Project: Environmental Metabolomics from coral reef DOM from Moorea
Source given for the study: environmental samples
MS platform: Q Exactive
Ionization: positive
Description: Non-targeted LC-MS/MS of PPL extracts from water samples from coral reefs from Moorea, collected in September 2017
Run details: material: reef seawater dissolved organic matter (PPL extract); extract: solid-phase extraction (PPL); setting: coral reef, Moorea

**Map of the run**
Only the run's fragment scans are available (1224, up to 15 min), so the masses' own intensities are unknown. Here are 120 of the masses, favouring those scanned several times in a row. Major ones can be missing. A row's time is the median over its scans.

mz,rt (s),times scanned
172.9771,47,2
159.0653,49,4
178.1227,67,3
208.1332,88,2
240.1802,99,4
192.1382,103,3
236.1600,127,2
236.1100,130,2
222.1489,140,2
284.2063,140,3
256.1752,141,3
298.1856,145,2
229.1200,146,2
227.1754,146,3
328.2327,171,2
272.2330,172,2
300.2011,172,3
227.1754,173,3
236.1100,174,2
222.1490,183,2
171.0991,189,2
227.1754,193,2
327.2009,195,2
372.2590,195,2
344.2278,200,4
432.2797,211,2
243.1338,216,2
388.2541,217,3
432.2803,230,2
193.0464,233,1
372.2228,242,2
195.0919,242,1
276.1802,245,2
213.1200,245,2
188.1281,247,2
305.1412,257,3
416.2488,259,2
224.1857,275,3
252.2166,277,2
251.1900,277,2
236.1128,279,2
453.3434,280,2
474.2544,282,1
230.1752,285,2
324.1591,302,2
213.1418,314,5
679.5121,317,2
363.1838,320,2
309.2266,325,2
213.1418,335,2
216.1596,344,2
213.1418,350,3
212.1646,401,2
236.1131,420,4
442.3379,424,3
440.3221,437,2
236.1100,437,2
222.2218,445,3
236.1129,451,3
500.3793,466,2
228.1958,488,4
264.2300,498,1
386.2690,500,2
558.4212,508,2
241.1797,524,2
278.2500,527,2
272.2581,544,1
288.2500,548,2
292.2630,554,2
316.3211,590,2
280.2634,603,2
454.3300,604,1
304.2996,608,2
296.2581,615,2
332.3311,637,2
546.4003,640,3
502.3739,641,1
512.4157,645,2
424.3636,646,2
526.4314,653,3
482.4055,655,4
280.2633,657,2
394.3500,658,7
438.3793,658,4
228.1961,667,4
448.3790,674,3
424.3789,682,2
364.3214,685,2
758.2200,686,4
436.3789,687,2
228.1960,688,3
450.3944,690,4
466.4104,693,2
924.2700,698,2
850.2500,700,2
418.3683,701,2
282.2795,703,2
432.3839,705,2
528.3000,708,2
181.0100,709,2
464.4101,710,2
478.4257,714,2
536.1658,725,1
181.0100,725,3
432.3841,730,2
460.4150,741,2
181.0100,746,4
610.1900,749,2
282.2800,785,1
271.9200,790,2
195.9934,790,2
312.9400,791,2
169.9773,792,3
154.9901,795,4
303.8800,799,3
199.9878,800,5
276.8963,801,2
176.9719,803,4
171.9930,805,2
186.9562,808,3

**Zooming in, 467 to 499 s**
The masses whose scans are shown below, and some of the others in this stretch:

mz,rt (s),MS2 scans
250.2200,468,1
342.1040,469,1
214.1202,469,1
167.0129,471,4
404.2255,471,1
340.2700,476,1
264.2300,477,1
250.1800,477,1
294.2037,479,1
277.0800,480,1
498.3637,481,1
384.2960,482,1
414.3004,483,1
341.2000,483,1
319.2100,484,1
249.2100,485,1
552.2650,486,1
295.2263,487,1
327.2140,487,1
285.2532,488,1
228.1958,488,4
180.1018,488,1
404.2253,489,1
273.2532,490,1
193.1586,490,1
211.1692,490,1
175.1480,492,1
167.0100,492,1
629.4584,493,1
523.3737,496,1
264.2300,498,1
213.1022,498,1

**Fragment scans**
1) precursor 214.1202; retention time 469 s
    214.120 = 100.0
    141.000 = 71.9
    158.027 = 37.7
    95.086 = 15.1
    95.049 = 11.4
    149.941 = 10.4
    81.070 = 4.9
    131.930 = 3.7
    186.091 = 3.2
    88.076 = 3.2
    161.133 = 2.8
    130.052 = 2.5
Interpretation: Composition C12H17NNaO+; not identified further. This ion alone may not settle the call.

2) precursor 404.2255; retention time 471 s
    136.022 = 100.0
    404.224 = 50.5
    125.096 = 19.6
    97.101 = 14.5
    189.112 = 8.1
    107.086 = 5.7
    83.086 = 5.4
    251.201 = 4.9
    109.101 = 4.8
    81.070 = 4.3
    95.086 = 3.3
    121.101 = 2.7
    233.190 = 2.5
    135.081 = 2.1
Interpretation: Ion formula probably C17H35NNaO8+. This ion alone may not settle the call.

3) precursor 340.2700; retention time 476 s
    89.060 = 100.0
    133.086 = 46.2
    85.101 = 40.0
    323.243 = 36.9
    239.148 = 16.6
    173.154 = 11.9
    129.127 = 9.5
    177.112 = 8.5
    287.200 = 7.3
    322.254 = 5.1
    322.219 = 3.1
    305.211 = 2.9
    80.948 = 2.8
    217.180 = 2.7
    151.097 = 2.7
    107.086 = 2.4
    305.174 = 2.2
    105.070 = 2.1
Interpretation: Precursor loses NH3 to 323.243. By mass alone: 133.086 C6H13O3+, 129.127 C8H17O+, 89.060 C4H9O2+, 85.101 C6H13+.

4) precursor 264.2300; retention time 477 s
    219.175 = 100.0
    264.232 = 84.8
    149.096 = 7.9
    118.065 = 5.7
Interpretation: Ion formula probably C17H30NO+. Estimated probability 0.76.
Annotated peaks: 118.065 = C8H8N+; 149.096 = C10H13O+ loss of C7H17N; 219.175 = C15H23O+ loss of C2H7N; 264.232 = precursor

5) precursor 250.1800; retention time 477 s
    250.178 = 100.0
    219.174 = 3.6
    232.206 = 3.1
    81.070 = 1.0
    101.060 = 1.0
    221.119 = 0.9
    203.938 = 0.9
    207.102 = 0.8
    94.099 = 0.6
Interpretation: By mass alone: 101.060 C5H9O2+, 81.070 C6H9+.

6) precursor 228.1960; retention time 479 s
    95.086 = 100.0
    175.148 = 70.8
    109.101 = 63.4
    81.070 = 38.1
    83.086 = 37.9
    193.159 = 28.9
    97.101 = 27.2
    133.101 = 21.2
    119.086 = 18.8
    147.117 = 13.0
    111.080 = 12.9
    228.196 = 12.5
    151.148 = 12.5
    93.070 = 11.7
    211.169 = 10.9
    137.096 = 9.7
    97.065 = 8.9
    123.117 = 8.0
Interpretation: Composition C13H26NO2+; not identified further. Estimated probability 1.00. Likely class: Fatty Acyls.
Annotated peaks: 81.070 = C6H9+ loss of C7H17NO2; 83.086 = C6H11+ loss of C7H15NO2; 93.070 = C7H9+; 95.086 = C7H11+ loss of C6H15NO2; 97.065 = C6H9O+ loss of C7H17NO; 97.101 = C7H13+ loss of C6H13NO2; 109.101 = C8H13+ loss of C5H13NO2; 111.080 = C7H11O+ loss of C6H15NO; 119.086 = C9H11+; 123.117 = C9H15+ loss of C4H11NO2; 133.101 = C10H13+; 147.117 = C11H15+; 151.148 = C11H19+ loss of C2H7NO2; 175.148 = C13H19+ loss of 2 H2O + NH3; 193.159 = C13H21O+ loss of H2O + NH3; 211.169 = C13H23O2+ loss of NH3; 228.196 = precursor

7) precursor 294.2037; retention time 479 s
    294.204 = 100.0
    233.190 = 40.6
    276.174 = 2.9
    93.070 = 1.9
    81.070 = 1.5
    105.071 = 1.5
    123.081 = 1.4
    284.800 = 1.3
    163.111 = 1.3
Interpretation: Composition C15H29NNaO3+; not identified further. This ion alone may not settle the call.

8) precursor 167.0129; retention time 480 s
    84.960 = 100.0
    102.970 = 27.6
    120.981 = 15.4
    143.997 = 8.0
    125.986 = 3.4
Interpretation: Likely inorganic or metal-containing ion. Estimated probability 0.80.

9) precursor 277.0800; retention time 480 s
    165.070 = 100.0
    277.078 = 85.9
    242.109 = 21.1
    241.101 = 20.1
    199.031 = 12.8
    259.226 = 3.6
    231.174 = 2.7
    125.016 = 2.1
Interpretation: Ion formula probably C19H14Cl+. Estimated probability 0.79.
Annotated peaks: 165.070 = C13H9+ loss of C6H5Cl; 199.031 = C13H8Cl+ loss of C6H6; 241.101 = C19H13+ loss of HCl; 242.109 = C19H14+•; 277.078 = precursor

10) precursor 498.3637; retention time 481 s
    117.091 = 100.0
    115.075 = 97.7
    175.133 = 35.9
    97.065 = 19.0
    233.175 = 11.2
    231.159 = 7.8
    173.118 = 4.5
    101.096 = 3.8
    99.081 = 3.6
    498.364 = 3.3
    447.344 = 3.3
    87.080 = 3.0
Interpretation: C24H52NO9+; most likely C24H48O9 as [M+NH4]+. No structure assigned. Estimated probability 0.92.
Annotated peaks: 97.065 = C6H9O+; 115.075 = C6H11O2+; 117.091 = C6H13O2+; 173.118 = C9H17O3+; 175.133 = C9H19O3+; 231.159 = C12H23O4+; 233.175 = C12H25O4+; 498.364 = precursor

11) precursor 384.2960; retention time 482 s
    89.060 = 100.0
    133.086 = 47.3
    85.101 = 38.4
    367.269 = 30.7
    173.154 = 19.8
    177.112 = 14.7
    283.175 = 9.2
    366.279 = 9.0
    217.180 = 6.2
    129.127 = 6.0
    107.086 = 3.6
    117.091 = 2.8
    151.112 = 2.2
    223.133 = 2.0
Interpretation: C18H42NO7+; most likely C18H38O7 as [M+NH4]+. No structure assigned. Estimated probability 0.96. Likely class: Organooxygen compounds.
Chance of each structure for C18H38O7 [M+NH4]+: 16% CCCCCCOCCOCCOCCOCCOCCOCCO; 10% CCC(C)CCOCCOCCOCCOCCOCCOCCO; 4% CC(C)CCCOCCOCCOCCOCCOCCOCCO (in silico); 70% not listed
Annotated peaks: 85.101 = C6H13+; 89.060 = C4H9O2+; 129.127 = C8H17O+; 133.086 = C6H13O3+; 173.154 = C10H21O2+; 177.112 = C8H17O4+; 283.175 = C12H27O7+ loss of C6H15N; 367.269 = C18H39O7+ loss of NH3

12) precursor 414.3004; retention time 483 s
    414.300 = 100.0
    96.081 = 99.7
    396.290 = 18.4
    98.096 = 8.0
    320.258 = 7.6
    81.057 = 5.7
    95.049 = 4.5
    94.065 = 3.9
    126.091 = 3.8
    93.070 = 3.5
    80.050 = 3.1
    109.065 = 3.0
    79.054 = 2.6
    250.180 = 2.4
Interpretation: Composition C26H40NO3+; not identified further. Estimated probability 0.99.
Annotated peaks: 95.049 = C6H7O+; 96.081 = C6H10N+; 98.096 = C6H12N+; 320.258 = C20H34NO2+ loss of C6H6O; 396.290 = C26H38NO2+ loss of H2O; 414.300 = precursor

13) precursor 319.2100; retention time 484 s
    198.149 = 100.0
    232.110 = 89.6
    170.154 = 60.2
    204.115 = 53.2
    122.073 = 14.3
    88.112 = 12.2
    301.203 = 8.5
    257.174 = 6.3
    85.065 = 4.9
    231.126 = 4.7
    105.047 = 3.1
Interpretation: Ion formula probably C16H31O6+. This scan alone may not settle the call. Much of the strong signal is not assigned to this ion.

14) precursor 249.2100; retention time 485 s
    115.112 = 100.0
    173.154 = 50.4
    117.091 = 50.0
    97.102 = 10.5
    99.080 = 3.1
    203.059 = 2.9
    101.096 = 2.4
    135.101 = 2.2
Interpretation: Unknown.

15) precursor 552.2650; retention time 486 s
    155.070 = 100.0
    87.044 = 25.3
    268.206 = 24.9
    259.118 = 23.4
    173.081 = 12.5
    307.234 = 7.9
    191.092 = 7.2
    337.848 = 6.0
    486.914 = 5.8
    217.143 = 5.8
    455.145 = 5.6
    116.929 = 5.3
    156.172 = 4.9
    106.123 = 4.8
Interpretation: Composition C24H42NO13+; not identified further. Estimated probability 1.00. Likely class: Carboxylic acids and derivatives.
Annotated peaks: 87.044 = C4H7O2+; 155.070 = C8H11O3+; 173.081 = C8H13O4+; 191.092 = C8H15O5+; 217.143 = C11H21O4+; 259.118 = C12H19O6+; 268.206 = C19H26N+

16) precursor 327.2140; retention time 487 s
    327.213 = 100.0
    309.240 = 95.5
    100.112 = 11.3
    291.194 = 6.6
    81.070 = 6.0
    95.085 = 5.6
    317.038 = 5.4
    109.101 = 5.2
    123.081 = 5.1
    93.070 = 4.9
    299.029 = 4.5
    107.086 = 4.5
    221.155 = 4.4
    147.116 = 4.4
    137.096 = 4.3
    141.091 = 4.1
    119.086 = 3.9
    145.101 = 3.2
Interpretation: By mass alone: 123.081 C8H11O+, 109.101 C8H13+, 100.112 C6H14N+, 95.085 C7H11+, 93.070 C7H9+, 81.070 C6H9+.

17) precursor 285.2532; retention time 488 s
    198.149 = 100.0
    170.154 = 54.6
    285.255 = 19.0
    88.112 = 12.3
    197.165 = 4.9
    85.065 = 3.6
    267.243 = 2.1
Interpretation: Tentatively N,N'-dipentylhexanediamide, CCCCCNC(=O)CCCCC(=O)NCCCCC (C16H32N2O2, [M+H]+). Estimated probability 0.59. Likely class: Fatty Acyls.
Chance of each structure for C16H32N2O2 [M+H]+: 59% N,N'-dipentylhexanediamide, CCCCCNC(=O)CCCCC(=O)NCCCCC; 6% N,N'-bis(3-methylbutyl)hexanediamide, CC(C)CCNC(=O)CCCCC(=O)NCCC(C)C; 35% not listed
Annotated peaks: 88.112 = C5H14N+ loss of C11H19NO2; 170.154 = C10H20NO+ loss of C6H13NO; 197.165 = C11H21N2O+ loss of C5H12O; 198.149 = C11H20NO2+ loss of C5H13N; 285.255 = precursor

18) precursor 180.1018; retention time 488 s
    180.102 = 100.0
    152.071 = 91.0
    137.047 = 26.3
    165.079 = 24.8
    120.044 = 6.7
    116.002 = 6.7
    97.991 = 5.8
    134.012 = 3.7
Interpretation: Tentatively ethyl 4-(methylamino)benzoate, CCOC(=O)c1ccc(NC)cc1 (C10H13NO2, [M+H]+). Estimated probability 0.54. Likely class: Benzene and substituted derivatives.
Chance of each structure for C10H13NO2 [M+H]+: 54% ethyl 4-(methylamino)benzoate, CCOC(=O)c1ccc(NC)cc1; 46% not listed
Annotated peaks: 120.044 = C7H6NO+ loss of C3H8O; 137.047 = C7H7NO2+•; 152.071 = C8H10NO2+ loss of C2H4; 165.079 = C9H11NO2+•; 180.102 = precursor

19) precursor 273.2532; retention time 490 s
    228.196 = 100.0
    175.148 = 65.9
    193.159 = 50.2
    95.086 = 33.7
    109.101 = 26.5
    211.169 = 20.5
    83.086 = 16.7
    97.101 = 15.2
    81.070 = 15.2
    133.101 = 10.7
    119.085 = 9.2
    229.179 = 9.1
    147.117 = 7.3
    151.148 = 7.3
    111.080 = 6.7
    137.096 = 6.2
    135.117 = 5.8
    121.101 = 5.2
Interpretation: Precursor loses C2H7N to 228.196. By mass alone: 97.101 C7H13+, 83.086 C6H11+. Ranked ion formulas (unconfirmed): C15H33N2O2+ 0.11.

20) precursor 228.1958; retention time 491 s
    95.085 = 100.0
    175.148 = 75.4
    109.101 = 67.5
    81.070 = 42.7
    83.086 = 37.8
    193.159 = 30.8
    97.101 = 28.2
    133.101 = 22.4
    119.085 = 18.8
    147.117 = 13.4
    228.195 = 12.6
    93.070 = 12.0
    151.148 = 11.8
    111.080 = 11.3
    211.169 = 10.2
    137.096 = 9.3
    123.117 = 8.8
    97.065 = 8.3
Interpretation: Composition C13H26NO2+; not identified further. Estimated probability 1.00. Likely class: Fatty Acyls.
Annotated peaks: 81.070 = C6H9+ loss of C7H17NO2; 83.086 = C6H11+ loss of C7H15NO2; 93.070 = C7H9+; 95.085 = C7H11+ loss of C6H15NO2; 97.065 = C6H9O+ loss of C7H17NO; 97.101 = C7H13+ loss of C6H13NO2; 109.101 = C8H13+ loss of C5H13NO2; 111.080 = C7H11O+ loss of C6H15NO; 119.085 = C9H11+; 123.117 = C9H15+ loss of C4H11NO2; 133.101 = C10H13+; 147.117 = C11H15+; 151.148 = C11H19+ loss of C2H7NO2; 175.148 = C13H19+ loss of 2 H2O + NH3; 193.159 = C13H21O+ loss of H2O + NH3; 211.169 = C13H23O2+ loss of NH3; 228.195 = precursor

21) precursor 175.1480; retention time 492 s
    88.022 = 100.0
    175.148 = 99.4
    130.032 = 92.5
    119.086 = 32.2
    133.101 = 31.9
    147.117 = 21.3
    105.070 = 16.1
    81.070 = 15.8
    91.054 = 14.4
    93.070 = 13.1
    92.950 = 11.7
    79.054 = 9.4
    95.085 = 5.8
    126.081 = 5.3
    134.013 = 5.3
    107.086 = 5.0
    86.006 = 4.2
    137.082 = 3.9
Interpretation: Composition C13H19+; not identified further.

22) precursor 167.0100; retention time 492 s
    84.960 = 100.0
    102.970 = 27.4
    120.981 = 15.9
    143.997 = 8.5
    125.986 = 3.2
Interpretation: Probably not a sample metabolite as such: calcium adduct ion, CaC3H8N2O2Na+. Estimated probability 0.86.

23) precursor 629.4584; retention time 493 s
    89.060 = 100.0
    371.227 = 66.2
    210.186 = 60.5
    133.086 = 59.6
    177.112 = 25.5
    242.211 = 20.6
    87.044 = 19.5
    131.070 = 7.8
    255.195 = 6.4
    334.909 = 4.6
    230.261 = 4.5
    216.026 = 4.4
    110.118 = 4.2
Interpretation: By mass alone: 133.086 C6H13O3+, 131.070 C6H11O3+, 89.060 C4H9O2+, 87.044 C4H7O2+. Ranked ion formulas (unconfirmed): C30H65N2O11+ 0.12.

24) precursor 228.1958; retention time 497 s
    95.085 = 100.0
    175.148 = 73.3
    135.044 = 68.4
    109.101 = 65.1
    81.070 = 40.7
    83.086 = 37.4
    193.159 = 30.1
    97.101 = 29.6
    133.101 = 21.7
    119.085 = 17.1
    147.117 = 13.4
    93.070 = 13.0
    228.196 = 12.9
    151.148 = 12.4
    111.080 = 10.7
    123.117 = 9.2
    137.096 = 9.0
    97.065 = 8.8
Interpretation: Composition C13H26NO2+; not identified further. Estimated probability 1.00. Likely class: Fatty Acyls.
Annotated peaks: 81.070 = C6H9+ loss of C7H17NO2; 83.086 = C6H11+ loss of C7H15NO2; 93.070 = C7H9+; 95.085 = C7H11+ loss of C6H15NO2; 97.065 = C6H9O+ loss of C7H17NO; 97.101 = C7H13+ loss of C6H13NO2; 109.101 = C8H13+ loss of C5H13NO2; 111.080 = C7H11O+ loss of C6H15NO; 119.085 = C9H11+; 123.117 = C9H15+ loss of C4H11NO2; 133.101 = C10H13+; 147.117 = C11H15+; 151.148 = C11H19+ loss of C2H7NO2; 175.148 = C13H19+ loss of 2 H2O + NH3; 193.159 = C13H21O+ loss of H2O + NH3; 228.196 = precursor

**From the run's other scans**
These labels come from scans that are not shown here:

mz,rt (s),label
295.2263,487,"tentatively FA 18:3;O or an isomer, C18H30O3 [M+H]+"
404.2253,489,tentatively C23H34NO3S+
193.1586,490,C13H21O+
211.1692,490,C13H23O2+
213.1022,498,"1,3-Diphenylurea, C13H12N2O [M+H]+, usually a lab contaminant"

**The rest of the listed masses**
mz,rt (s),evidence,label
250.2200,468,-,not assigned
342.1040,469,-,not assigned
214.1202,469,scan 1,probably C12H17NNaO+
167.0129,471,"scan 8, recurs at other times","probably an inorganic or metal-containing ion (perhaps background, or a peak's tail)"
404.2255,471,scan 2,tentatively C17H35NNaO8+
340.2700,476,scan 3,not assigned
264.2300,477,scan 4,tentatively C17H30NO+
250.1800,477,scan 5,not assigned
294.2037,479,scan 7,probably C15H29NNaO3+
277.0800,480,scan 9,tentatively C19H14Cl+
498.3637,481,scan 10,probably C24H48O9 [M+NH4]+
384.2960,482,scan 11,probably C18H38O7 [M+NH4]+
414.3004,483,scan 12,C26H40NO3+
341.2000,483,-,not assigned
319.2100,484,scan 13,tentatively C16H31O6+ (the spectrum may be mixed)
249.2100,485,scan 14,not assigned
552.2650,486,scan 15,C24H42NO13+
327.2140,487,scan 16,not assigned
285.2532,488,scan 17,"tentatively N,N'-dipentylhexanediamide, C16H32N2O2 [M+H]+, usually a lab contaminant"
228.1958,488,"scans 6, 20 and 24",C13H26NO2+
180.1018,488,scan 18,"tentatively ethyl 4-(methylamino)benzoate, C10H13NO2 [M+H]+"
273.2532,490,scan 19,not assigned
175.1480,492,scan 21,probably C13H19+
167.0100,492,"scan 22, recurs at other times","probably a calcium adduct ion (perhaps background, or a peak's tail)"
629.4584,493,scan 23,not assigned
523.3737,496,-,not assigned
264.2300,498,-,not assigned